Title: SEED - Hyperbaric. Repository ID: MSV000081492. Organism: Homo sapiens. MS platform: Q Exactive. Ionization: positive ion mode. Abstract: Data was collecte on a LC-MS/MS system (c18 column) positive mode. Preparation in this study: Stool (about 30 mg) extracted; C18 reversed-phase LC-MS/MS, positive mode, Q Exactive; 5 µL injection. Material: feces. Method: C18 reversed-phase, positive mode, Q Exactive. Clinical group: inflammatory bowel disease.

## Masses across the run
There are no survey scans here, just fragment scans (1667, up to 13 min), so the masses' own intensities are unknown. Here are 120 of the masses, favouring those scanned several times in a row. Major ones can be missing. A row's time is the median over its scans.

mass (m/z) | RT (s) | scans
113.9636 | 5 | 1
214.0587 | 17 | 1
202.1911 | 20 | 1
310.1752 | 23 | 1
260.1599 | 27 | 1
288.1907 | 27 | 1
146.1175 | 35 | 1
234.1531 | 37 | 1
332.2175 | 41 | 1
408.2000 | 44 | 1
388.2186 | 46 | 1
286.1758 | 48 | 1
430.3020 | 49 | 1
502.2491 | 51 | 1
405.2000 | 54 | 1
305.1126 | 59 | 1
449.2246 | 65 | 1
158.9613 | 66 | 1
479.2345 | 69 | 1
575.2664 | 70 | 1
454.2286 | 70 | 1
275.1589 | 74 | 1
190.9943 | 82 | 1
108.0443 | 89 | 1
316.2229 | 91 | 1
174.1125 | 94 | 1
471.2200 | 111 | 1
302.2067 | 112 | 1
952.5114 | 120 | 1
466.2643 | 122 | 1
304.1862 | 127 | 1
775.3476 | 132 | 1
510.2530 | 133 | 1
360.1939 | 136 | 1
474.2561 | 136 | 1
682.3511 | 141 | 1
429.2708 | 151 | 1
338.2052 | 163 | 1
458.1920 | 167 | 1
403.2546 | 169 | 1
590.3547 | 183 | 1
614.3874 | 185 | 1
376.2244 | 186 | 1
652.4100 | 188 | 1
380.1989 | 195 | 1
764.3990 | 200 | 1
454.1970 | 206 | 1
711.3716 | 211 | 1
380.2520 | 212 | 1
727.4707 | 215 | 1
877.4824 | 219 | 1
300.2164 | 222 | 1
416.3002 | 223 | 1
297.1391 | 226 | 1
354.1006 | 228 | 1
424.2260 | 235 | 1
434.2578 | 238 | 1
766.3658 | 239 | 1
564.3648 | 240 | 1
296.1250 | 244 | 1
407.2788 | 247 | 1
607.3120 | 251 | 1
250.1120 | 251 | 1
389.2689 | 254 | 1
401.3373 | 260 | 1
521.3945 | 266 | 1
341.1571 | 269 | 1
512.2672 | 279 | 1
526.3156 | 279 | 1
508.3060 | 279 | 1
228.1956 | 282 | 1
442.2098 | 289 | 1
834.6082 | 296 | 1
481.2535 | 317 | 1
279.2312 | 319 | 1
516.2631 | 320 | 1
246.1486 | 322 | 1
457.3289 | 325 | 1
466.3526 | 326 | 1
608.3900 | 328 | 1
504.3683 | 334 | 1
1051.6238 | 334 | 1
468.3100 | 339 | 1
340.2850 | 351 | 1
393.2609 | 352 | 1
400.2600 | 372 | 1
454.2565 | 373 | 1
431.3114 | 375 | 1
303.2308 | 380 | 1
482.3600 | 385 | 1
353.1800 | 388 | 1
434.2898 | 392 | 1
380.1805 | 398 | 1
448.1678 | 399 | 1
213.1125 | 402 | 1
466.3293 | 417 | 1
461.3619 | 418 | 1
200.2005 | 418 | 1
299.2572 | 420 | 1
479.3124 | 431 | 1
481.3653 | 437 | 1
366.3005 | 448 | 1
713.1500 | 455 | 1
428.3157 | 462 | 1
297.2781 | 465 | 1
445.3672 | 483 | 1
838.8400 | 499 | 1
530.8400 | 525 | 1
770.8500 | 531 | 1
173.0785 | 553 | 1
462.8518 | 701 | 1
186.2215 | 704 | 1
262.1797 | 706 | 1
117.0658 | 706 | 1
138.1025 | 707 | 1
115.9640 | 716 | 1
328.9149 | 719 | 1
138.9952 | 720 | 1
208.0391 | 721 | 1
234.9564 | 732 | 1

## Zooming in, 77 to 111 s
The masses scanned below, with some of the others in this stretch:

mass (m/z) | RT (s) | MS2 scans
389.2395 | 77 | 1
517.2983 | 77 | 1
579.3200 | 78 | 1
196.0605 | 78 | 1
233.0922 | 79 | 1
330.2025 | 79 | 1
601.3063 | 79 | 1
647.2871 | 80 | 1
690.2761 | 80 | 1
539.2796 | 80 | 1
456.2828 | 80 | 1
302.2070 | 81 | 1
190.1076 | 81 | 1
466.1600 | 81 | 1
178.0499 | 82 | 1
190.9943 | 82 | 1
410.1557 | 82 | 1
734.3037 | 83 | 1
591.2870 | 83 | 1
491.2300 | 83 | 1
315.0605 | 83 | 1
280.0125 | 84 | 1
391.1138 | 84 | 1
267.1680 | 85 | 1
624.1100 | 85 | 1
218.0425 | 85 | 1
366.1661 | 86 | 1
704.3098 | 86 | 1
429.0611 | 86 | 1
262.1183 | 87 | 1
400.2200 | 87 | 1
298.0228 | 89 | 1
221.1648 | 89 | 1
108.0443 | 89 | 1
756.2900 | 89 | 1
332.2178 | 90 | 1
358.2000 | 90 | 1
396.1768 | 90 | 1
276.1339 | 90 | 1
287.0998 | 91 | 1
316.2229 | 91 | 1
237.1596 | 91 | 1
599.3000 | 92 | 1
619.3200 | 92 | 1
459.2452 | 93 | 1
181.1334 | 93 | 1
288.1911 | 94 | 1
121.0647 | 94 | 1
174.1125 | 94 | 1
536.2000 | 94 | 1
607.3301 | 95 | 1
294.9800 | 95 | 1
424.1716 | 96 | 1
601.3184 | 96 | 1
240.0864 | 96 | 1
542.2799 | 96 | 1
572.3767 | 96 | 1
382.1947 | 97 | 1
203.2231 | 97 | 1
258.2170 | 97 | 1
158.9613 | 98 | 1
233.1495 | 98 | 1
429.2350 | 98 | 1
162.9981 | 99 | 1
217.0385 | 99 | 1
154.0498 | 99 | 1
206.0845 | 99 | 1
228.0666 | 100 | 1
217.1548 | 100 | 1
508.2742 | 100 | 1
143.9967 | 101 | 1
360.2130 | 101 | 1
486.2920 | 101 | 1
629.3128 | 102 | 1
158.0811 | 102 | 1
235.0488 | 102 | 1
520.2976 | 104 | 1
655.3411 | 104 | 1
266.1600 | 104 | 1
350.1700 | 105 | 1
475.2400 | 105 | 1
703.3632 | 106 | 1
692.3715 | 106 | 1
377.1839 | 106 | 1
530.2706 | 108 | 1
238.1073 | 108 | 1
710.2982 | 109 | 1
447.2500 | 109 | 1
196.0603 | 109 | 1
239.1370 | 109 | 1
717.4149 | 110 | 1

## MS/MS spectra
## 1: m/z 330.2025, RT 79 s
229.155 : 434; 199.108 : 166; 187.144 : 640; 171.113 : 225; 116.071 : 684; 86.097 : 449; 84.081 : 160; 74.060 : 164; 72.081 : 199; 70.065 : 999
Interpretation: Ion C15H28N3O5+, likely [M+H]+ of C15H27N3O5; structure open.
Structure candidates for C15H27N3O5 [M+H]+, most likely first: Thr-Ile-Pro, CCC(C)C(NC(=O)C(N)C(C)O)C(=O)N1CCCC1C(=O)O: 18%; Thr-Pro-Ile, CCC(C)C(NC(=O)C1CCCN1C(=O)C(N)C(C)O)C(=O)O: 4%; something else: 78%

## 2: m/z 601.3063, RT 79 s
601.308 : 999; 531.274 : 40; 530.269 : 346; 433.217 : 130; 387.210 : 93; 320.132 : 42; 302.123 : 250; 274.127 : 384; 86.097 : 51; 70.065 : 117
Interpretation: Small ions: 86.097 C5H12N+, 70.065 C4H8N+. Often a marker: 70.065 (proline immonium); isomers are possible.

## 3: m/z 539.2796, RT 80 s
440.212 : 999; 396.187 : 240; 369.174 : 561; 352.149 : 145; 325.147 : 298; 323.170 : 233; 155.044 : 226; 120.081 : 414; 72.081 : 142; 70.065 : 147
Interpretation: Small ions: 120.081 C8H10N+, 72.081 C4H10N+, 70.065 C4H8N+. Often a marker: 120.081 (phenylalanine immonium); isomers are possible.

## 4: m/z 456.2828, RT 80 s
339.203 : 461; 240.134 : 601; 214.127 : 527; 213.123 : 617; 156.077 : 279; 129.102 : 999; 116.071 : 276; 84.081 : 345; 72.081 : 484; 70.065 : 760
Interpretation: Small ions: 156.077 C6H10N3O2+, 129.102 C6H13N2O+, 84.081 C5H10N+, 72.081 C4H10N+, 70.065 C4H8N+. Often a marker: 84.081 (lysine or pipecolate immonium), 70.065 (proline immonium); isomers are possible.

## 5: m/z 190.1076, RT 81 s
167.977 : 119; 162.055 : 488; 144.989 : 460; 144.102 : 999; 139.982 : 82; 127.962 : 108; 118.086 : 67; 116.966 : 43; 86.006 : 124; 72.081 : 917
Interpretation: Ion formula C8H16NO4+; adduct and structure open. Likely class: Carboxylic acids and derivatives. A better scan would help confirm this.

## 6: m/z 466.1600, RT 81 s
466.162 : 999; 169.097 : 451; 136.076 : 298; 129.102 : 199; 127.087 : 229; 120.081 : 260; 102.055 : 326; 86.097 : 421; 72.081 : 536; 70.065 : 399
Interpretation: Ranked ion formulas (unconfirmed): C24H24N3O7+, score 0.81; C16H28N5O9S+, score 0.14. Top candidate: [M+H]+ of C24H23N3O7. Small ions: 169.097 C8H13N2O2+, 102.055 C4H8NO2+, 86.097 C5H12N+, 72.081 C4H10N+, 70.065 C4H8N+. Often a marker: 86.097 (leucine or isoleucine immonium), 70.065 (proline immonium); isomers are possible.

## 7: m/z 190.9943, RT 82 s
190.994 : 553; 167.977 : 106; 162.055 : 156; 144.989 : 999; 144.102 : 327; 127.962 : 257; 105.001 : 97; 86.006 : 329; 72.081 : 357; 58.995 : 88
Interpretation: Precursor loses CH2O2 to 144.989.

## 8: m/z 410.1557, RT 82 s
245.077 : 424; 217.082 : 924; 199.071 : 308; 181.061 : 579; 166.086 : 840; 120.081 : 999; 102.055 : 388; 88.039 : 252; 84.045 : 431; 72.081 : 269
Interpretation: Likely Glu-Asp-Phe, NC(CCC(=O)O)C(=O)NC(CC(=O)O)C(=O)NC(Cc1ccccc1)C(=O)O or a close isomer (C18H23N3O8, [M+H]+). Likely class: Polypeptides.

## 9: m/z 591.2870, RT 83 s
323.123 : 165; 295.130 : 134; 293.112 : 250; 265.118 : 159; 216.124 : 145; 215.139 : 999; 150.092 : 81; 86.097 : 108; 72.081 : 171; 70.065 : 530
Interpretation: Ranked ion formulas (unconfirmed): C25H43N4O12+, score 0.11. Small ions: 150.092 C9H12NO+, 86.097 C5H12N+, 72.081 C4H10N+, 70.065 C4H8N+. Often a marker: 70.065 (proline immonium); isomers are possible.

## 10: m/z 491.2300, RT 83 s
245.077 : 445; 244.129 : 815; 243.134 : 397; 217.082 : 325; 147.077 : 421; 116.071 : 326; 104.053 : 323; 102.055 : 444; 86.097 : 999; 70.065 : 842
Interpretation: Small ions: 147.077 C5H11N2O3+, 116.071 C5H10NO2+, 102.055 C4H8NO2+, 86.097 C5H12N+, 70.065 C4H8N+. Often a marker: 86.097 (leucine or isoleucine immonium), 70.065 (proline immonium); isomers are possible.

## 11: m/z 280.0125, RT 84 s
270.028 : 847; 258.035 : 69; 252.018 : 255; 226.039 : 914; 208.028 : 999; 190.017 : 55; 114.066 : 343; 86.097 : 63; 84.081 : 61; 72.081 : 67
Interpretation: Precursor loses CO to 252.018. Small ions: 72.081 C4H10N+.

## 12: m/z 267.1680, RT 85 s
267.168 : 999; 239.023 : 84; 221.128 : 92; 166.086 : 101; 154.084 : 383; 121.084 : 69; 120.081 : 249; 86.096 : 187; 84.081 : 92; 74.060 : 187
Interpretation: Ion C12H24N2NaO3+, likely [M+Na]+ of C12H24N2O3; structure open. Likely class: Carboxylic acids and derivatives.
Structure candidates for C12H24N2O3 [M+Na]+, most likely first: Isoleucylisoleucine, CCC(C)C(N)C(=O)NC(C(=O)O)C(C)CC: 6%; H-Ile-Leu-OH, CCC(C)C(N)C(=O)NC(CC(C)C)C(=O)O: 4%; Leucylleucine, CC(C)CC(N)C(=O)NC(CC(C)C)C(=O)O: 4%; something else: 86%

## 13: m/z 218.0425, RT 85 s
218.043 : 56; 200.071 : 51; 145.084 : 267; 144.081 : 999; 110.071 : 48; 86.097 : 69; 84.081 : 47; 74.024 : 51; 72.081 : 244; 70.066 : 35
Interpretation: Ion formula C9H9NNaO4+; adduct and structure open. This ion alone may not settle the call. Some main peaks are unassigned, so the spectrum may be mixed.

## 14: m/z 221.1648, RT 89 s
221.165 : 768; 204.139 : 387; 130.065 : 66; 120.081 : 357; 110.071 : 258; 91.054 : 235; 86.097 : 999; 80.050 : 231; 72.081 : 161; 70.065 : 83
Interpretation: Ion C13H21N2O+, likely [M+H]+ of C13H20N2O; structure open.
Structure candidates for C13H20N2O [M+H]+, most likely first: N-(5-aminopentyl)-2-phenylacetamide, NCCCCCNC(=O)Cc1ccccc1 (in silico): 23%; something else: 77%

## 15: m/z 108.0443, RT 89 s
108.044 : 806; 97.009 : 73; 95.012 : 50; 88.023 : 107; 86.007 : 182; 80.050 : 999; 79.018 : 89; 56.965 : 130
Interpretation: Ion C6H6NO+, likely [M+H]+ of C6H5NO; structure open.

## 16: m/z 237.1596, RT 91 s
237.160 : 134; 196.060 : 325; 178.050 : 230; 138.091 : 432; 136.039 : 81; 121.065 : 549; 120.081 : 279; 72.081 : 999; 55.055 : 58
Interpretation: Ion C13H21N2O2+, likely [M+H]+ of C13H20N2O2; structure open. Likely class: Carboxylic acids and derivatives.
Structure candidates for C13H20N2O2 [M+H]+, most likely first: 2-amino-N-[2-(4-hydroxyphenyl)ethyl]-3-methylbutanamide, CC(C)C(N)C(=O)NCCc1ccc(O)cc1 (in silico): 20%; something else: 80%

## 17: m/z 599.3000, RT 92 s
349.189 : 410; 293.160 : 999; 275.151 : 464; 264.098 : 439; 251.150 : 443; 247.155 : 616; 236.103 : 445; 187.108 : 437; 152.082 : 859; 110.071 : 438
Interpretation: Small ions: 152.082 C7H10N3O+, 110.071 C5H8N3+. Often a marker: 110.071 (histidine immonium); isomers are possible.

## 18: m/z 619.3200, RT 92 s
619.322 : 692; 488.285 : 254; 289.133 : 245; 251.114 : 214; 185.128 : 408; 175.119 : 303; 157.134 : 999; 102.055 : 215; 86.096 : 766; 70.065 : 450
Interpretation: Small ions: 157.134 C8H17N2O+, 102.055 C4H8NO2+, 86.096 C5H12N+, 70.065 C4H8N+. Often a marker: 86.096 (leucine or isoleucine immonium), 70.065 (proline immonium); isomers are possible.

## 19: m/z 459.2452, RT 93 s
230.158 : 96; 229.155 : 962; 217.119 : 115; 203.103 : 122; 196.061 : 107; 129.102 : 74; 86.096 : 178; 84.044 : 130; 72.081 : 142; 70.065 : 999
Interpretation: Ion C20H35N4O8+, likely [M+H]+ of C20H34N4O8; structure open.
Structure candidates for C20H34N4O8 [M+H]+, most likely first: CCC(C)C(NC(=O)C1CCCN1C(=O)C(CCC(=O)O)NC(=O)C(N)C(C)O)C(=O)O (in silico): 11%; CC(C)CC(NC(=O)C1CCCN1C(=O)C(CCC(=O)O)NC(=O)C(N)C(C)O)C(=O)O (in silico): 3%; something else: 86%

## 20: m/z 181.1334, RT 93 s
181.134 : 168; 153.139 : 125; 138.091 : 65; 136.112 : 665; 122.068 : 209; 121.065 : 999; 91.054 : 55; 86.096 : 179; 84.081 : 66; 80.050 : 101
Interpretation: Ion formula C10H17N2O+; adduct and structure open.

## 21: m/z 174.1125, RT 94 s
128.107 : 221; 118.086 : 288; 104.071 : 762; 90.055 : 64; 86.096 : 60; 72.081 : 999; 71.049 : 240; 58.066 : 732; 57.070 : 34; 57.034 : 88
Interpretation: Ion C8H16NO3+, likely [M+H]+ of C8H15NO3; structure open. Likely class: Carboxylic acids and derivatives.

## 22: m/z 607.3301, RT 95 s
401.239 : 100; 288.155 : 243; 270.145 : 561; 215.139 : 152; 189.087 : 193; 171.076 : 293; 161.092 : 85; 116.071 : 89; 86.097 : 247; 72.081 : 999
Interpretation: Ion C25H47N6O11+, likely [M+H]+ of C25H46N6O11; structure open.

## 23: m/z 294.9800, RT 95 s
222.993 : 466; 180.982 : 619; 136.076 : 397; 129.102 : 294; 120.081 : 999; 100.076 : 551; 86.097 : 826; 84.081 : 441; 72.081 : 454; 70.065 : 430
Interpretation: Small ions: 86.097 C5H12N+, 84.081 C5H10N+, 72.081 C4H10N+, 70.065 C4H8N+. Often a marker: 86.097 (leucine or isoleucine immonium), 84.081 (lysine or pipecolate immonium), 70.065 (proline immonium); isomers are possible.

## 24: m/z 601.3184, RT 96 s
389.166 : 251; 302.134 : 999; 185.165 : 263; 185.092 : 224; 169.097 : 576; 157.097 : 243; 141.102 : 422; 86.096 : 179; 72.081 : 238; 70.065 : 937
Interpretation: Ion C26H45N6O10+, likely [M+H]+ of C26H44N6O10; structure open. Likely class: Polypeptides.

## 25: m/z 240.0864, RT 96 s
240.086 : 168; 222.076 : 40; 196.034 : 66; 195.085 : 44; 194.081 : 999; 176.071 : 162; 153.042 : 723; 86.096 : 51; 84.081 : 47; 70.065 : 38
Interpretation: Level 2: C11H13NO5 | [M+H]+ | CCC(Nc1cc(C(=O)O)ccc1O)C(=O)O

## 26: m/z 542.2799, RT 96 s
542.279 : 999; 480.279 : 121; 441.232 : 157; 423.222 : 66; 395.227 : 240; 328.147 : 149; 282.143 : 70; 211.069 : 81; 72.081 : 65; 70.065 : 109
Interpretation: Ion C22H41N5NaO9+, likely [M+Na]+ of C22H41N5O9; structure open.
Structure candidates for C22H41N5O9 [M+Na]+, most likely first: Seryl-Threonyl-Valyl-Leucyl-Threonine, CC(C)CC(NC(=O)C(NC(=O)C(NC(=O)C(N)CO)C(C)O)C(C)C)C(=O)NC(C(=O)O)C(C)O: 13%; CCC(C)C(NC(=O)C(NC(=O)C(NC(=O)C(N)CO)C(C)O)C(C)C)C(=O)NC(C(=O)O)C(C)O (in silico): 4%; something else: 83%

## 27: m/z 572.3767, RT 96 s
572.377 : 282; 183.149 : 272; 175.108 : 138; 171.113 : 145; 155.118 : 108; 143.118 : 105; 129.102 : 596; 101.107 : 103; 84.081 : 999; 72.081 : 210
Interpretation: Ion C26H50N7O7+, likely [M+H]+ of C26H49N7O7; structure open. Likely class: Carboxylic acids and derivatives.
Structure candidates for C26H49N7O7 [M+H]+, most likely first: CC(NC(=O)C(NC(=O)C(NC(=O)C(N)CCCCN)C(C)C)C(C)C)C(=O)NCC(=O)NC(C(=O)O)C(C)C (in silico): 19%; something else: 81%

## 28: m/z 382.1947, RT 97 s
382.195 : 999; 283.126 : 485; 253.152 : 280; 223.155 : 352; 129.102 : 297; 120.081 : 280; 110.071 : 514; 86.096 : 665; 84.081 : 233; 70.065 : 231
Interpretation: Ion C16H29N3NaO6+, likely [M+Na]+ of C16H29N3O6; structure open.
Structure candidates for C16H29N3O6 [M+Na]+, most likely first: Glu-Ile-Val, CCC(C)C(NC(=O)C(N)CCC(=O)O)C(=O)NC(C(=O)O)C(C)C: 7%; Glu-Leu-Val, CC(C)CC(NC(=O)C(N)CCC(=O)O)C(=O)NC(C(=O)O)C(C)C: 6%; something else: 87%

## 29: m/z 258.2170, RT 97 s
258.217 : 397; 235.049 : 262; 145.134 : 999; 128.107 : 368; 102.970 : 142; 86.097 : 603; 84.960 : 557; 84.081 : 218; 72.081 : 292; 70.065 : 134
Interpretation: Ion C13H28N3O2+, likely [M+H]+ of C13H27N3O2; structure open. Likely class: Carboxylic acids and derivatives.
Structure candidates for C13H27N3O2 [M+H]+, most likely first: CCC(C)C(N)C(=O)NCCCCCNC(C)=O (in silico): 19%; CC(=O)NCCCCCNC(=O)C(N)CC(C)C (in silico): 3%; something else: 78%

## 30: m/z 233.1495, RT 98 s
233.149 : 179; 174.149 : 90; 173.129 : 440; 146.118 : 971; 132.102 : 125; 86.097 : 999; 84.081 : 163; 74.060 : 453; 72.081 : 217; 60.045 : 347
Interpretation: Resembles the [M+H]+ spectrum of Ser-Ile (CCC(C)C(NC(=O)C(N)CO)C(=O)O, m/z 219.1339); the precursor differs by +CH2. Likely C10H20N2O4, observed as [M+H]+. The formula is firmer than the structure.

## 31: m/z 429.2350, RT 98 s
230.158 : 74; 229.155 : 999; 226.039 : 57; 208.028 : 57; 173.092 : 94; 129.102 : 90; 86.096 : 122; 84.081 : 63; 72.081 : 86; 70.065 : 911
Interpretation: Ion C19H33N4O7+, likely [M+H]+ of C19H32N4O7; structure open. Likely class: Polypeptides.

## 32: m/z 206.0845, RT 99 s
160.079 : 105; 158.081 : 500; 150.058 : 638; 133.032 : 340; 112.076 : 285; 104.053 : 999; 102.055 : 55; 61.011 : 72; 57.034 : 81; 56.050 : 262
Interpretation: [M+H]+ of C8H15NO3S; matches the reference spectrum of CCC(=O)NC(CCSC)C(=O)O.

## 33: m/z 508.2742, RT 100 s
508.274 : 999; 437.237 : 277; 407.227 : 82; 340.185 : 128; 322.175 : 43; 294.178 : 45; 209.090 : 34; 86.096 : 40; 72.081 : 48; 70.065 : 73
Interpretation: Ion C22H39N5NaO7+, likely [M+Na]+ of C22H39N5O7; structure open. Likely class: Polypeptides. This ion alone may not settle the call.

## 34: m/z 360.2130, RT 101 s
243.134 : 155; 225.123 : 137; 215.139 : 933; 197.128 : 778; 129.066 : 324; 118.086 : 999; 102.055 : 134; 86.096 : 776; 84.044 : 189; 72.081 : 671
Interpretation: Elutes with scan 28, and together they fit one molecule, C16H29N3O6, as [M+Na]+ there and [M+H]+ here. [M+H]+ of C16H29N3O6; a weak lead is Glu-Ile-Val, CCC(C)C(NC(=O)C(N)CCC(=O)O)C(=O)NC(C(=O)O)C(C)C or something close to it. Likely class: Polypeptides.
Structure candidates for C16H29N3O6 [M+H]+, most likely first: Glu-Ile-Val, CCC(C)C(NC(=O)C(N)CCC(=O)O)C(=O)NC(C(=O)O)C(C)C: 34%; Glu-Leu-Val, CC(C)CC(NC(=O)C(N)CCC(=O)O)C(=O)NC(C(=O)O)C(C)C: 9%; something else: 57%

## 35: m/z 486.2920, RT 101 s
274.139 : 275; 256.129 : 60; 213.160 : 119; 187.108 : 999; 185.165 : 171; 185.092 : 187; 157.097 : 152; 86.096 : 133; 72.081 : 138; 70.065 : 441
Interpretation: Comes out with scan 33, and the two masses fit one molecule, C22H39N5O7, as [M+Na]+ there and [M+H]+ here. The ion is then C22H40N5O7+.
Structure candidates for C22H39N5O7 [M+H]+, most likely first: CC(C)CC(NC(=O)C(N)C(C)C)C(=O)NC(CO)C(=O)N1CCCC1C(=O)NC(C)C(=O)O: 11%; CCC(C)C(NC(=O)C(N)C(C)C)C(=O)NC(CO)C(=O)N1CCCC1C(=O)NC(C)C(=O)O (in silico): 3%; something else: 86%

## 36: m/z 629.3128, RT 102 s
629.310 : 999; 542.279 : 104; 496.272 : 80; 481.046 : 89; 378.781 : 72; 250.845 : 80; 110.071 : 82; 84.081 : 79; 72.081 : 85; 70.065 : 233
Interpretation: Ion formula probably C25H46N6NaO11+. This ion alone may not settle the call.

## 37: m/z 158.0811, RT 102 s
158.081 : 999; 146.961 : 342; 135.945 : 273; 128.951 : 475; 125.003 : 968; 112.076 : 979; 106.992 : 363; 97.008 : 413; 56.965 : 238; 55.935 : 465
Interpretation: Ion formula C7H12NO3+; adduct and structure open. May be an in-source fragment. Some main peaks are unassigned, so the spectrum may be mixed.

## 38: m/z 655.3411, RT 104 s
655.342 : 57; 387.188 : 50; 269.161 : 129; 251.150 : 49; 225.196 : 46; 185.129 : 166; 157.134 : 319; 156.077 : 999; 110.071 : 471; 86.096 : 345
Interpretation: Ion C28H47N8O10+, likely [M+H]+ of C28H46N8O10; structure open.

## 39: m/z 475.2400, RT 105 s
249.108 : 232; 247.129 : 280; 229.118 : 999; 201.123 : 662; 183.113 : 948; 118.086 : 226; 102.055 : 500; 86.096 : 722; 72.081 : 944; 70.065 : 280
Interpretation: Ion C20H35N4O9+, likely [M+H]+ of C20H34N4O9; structure open. Likely class: Polypeptides.
Structure candidates for C20H34N4O9 [M+H]+, most likely first: CC(C)C(NC(=O)C(CCC(=O)O)NC(=O)C(NC(=O)C(N)CCC(=O)O)C(C)C)C(=O)O (in silico): 13%; something else: 87%

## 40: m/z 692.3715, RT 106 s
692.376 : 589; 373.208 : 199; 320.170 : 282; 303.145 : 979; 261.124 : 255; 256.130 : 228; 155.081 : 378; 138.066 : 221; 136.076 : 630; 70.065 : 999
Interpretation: Ion C31H50N9O9+, likely [M+H]+ of C31H49N9O9; structure open. Likely class: Polypeptides.
Structure candidates for C31H49N9O9 [M+H]+, most likely first: CC(C)C(NC(=O)C(NC(=O)CNC(=O)C1CCCN1C(=O)C(CCCNC(=N)N)NC(=O)C(N)Cc1ccc(O)cc1)C(C)O)C(=O)O (in silico): 14%; something else: 86%

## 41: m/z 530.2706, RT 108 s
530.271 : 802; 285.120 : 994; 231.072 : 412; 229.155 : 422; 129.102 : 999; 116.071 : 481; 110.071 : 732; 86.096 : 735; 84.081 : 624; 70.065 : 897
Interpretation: Ranked ion formulas (unconfirmed): C24H40N3O10+, score 0.30. Small ions: 129.102 C6H13N2O+, 110.071 C5H8N3+, 86.096 C5H12N+, 84.081 C5H10N+, 70.065 C4H8N+. Often a marker: 110.071 (histidine immonium), 86.096 (leucine or isoleucine immonium), 84.081 (lysine or pipecolate immonium); isomers are possible.

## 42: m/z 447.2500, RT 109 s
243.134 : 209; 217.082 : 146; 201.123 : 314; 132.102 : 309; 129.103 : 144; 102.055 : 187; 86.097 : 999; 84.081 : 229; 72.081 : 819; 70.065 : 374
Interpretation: Ranked ion formulas (unconfirmed): C24H35N2O6+, score 0.11. Small ions: 132.102 C6H14NO2+, 86.097 C5H12N+, 84.081 C5H10N+, 72.081 C4H10N+, 70.065 C4H8N+. Often a marker: 86.097 (leucine or isoleucine immonium), 84.081 (lysine or pipecolate immonium), 70.065 (proline immonium); isomers are possible.

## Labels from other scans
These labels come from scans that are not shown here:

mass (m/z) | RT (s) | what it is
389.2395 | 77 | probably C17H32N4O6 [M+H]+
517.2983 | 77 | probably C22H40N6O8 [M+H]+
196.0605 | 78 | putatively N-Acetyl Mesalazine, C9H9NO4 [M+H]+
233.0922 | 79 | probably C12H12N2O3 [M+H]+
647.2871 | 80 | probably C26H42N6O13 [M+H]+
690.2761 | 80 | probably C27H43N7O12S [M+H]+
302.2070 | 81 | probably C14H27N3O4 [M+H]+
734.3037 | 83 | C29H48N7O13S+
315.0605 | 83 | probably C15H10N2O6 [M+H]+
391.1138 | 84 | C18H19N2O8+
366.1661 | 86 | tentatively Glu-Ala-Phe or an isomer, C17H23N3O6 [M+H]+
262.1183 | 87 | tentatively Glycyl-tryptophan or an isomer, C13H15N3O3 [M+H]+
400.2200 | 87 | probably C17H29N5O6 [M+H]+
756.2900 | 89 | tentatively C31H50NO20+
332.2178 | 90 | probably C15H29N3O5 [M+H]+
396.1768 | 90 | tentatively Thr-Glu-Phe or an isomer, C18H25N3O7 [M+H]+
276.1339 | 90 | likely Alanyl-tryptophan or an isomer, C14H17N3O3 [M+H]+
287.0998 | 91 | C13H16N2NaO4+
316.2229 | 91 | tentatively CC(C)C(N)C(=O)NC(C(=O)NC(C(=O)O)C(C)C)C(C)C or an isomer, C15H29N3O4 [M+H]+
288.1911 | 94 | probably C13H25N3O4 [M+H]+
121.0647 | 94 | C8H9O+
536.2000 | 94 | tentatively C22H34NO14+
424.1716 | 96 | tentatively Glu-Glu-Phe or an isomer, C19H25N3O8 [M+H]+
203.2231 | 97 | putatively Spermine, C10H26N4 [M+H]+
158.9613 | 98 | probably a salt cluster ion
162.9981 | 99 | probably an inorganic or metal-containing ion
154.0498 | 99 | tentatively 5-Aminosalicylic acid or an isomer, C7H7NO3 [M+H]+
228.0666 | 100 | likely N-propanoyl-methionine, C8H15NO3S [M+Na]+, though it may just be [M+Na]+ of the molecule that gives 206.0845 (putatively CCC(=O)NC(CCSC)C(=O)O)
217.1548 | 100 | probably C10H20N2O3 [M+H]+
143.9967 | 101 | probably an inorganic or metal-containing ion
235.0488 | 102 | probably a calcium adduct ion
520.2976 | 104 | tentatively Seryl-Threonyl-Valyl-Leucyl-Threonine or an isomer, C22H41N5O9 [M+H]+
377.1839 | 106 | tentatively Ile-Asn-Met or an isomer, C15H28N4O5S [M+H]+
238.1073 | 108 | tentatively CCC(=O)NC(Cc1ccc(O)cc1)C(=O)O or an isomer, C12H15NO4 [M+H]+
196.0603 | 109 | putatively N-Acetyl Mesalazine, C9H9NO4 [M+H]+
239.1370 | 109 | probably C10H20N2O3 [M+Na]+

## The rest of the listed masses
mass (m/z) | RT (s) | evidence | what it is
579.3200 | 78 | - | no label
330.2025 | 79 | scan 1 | probably C15H27N3O5 [M+H]+
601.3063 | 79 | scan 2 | no label
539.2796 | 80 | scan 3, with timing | probably [M+Na]+ of the molecule that gives 517.2983 (C22H40N6O8)
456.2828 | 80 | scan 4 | no label
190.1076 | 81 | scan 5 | probably C8H16NO4+
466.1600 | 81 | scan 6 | no label
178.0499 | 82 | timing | probably [M+H-H2O]+ of the molecule that gives 196.0605 (putatively N-Acetyl Mesalazine)
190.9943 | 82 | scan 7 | no label
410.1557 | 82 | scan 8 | likely Glu-Asp-Phe or an isomer, C18H23N3O8 [M+H]+
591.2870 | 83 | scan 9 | no label
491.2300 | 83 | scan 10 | no label
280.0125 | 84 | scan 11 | no label
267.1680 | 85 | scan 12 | probably C12H24N2O3 [M+Na]+
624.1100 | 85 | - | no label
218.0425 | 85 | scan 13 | probably C9H9NNaO4+ (the spectrum may be mixed)
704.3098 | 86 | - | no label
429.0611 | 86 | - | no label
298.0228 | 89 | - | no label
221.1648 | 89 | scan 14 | probably C13H20N2O [M+H]+
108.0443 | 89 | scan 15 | probably C6H5NO [M+H]+
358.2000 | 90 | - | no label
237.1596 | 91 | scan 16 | probably C13H20N2O2 [M+H]+
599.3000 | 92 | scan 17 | no label
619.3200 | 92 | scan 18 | no label
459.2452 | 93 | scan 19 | probably C20H34N4O8 [M+H]+
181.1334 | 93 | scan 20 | C10H17N2O+
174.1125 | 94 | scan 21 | probably C8H15NO3 [M+H]+
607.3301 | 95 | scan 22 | probably C25H46N6O11 [M+H]+
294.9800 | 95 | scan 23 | no label
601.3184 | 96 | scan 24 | probably C26H44N6O10 [M+H]+
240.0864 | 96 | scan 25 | putatively CCC(Nc1cc(C(=O)O)ccc1O)C(=O)O, C11H13NO5 [M+H]+
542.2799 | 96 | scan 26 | probably C22H41N5O9 [M+Na]+
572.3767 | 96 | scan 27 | probably C26H49N7O7 [M+H]+
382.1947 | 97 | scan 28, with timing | probably [M+Na]+ of the molecule that gives 360.2130 (tentatively Glu-Ile-Val or an isomer)
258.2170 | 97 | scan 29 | probably C13H27N3O2 [M+H]+
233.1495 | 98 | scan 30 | probably C10H20N2O4 [M+H]+
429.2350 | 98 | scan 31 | probably C19H32N4O7 [M+H]+
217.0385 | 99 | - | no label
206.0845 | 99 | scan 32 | putatively CCC(=O)NC(CCSC)C(=O)O, C8H15NO3S [M+H]+
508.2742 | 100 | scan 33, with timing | probably [M+Na]+ of the molecule that gives 486.2920 (C22H39N5O7)
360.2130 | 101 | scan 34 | tentatively Glu-Ile-Val or an isomer, C16H29N3O6 [M+H]+
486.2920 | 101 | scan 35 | probably C22H39N5O7 [M+H]+
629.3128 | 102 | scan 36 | tentatively C25H46N6NaO11+
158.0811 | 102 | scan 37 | probably C7H12NO3+ (the spectrum may be mixed)
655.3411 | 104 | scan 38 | probably C28H46N8O10 [M+H]+
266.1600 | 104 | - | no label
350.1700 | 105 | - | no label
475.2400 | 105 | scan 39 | probably C20H34N4O9 [M+H]+
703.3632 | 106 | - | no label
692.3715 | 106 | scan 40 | probably C31H49N9O9 [M+H]+
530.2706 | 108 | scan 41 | no label
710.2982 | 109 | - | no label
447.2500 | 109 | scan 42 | no label
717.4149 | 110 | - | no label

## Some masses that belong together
- At 77 s, 2 masses probably come from one molecule, C22H40N6O8: 517.2983 [M+H]+ and 539.2796 [M+Na]+.
- At 78 s, 2 masses probably come from one molecule, putatively N-Acetyl Mesalazine (C9H9NO4): 196.0605 [M+H]+ and 178.0499 [M+H-H2O]+.
- At 101 s, 2 masses probably come from one molecule, tentatively Glu-Ile-Val or an isomer (C16H29N3O6): 360.2130 [M+H]+ and 382.1947 [M+Na]+.
- At 101 s, 2 masses probably come from one molecule, C22H39N5O7: 486.2920 [M+H]+ and 508.2742 [M+Na]+.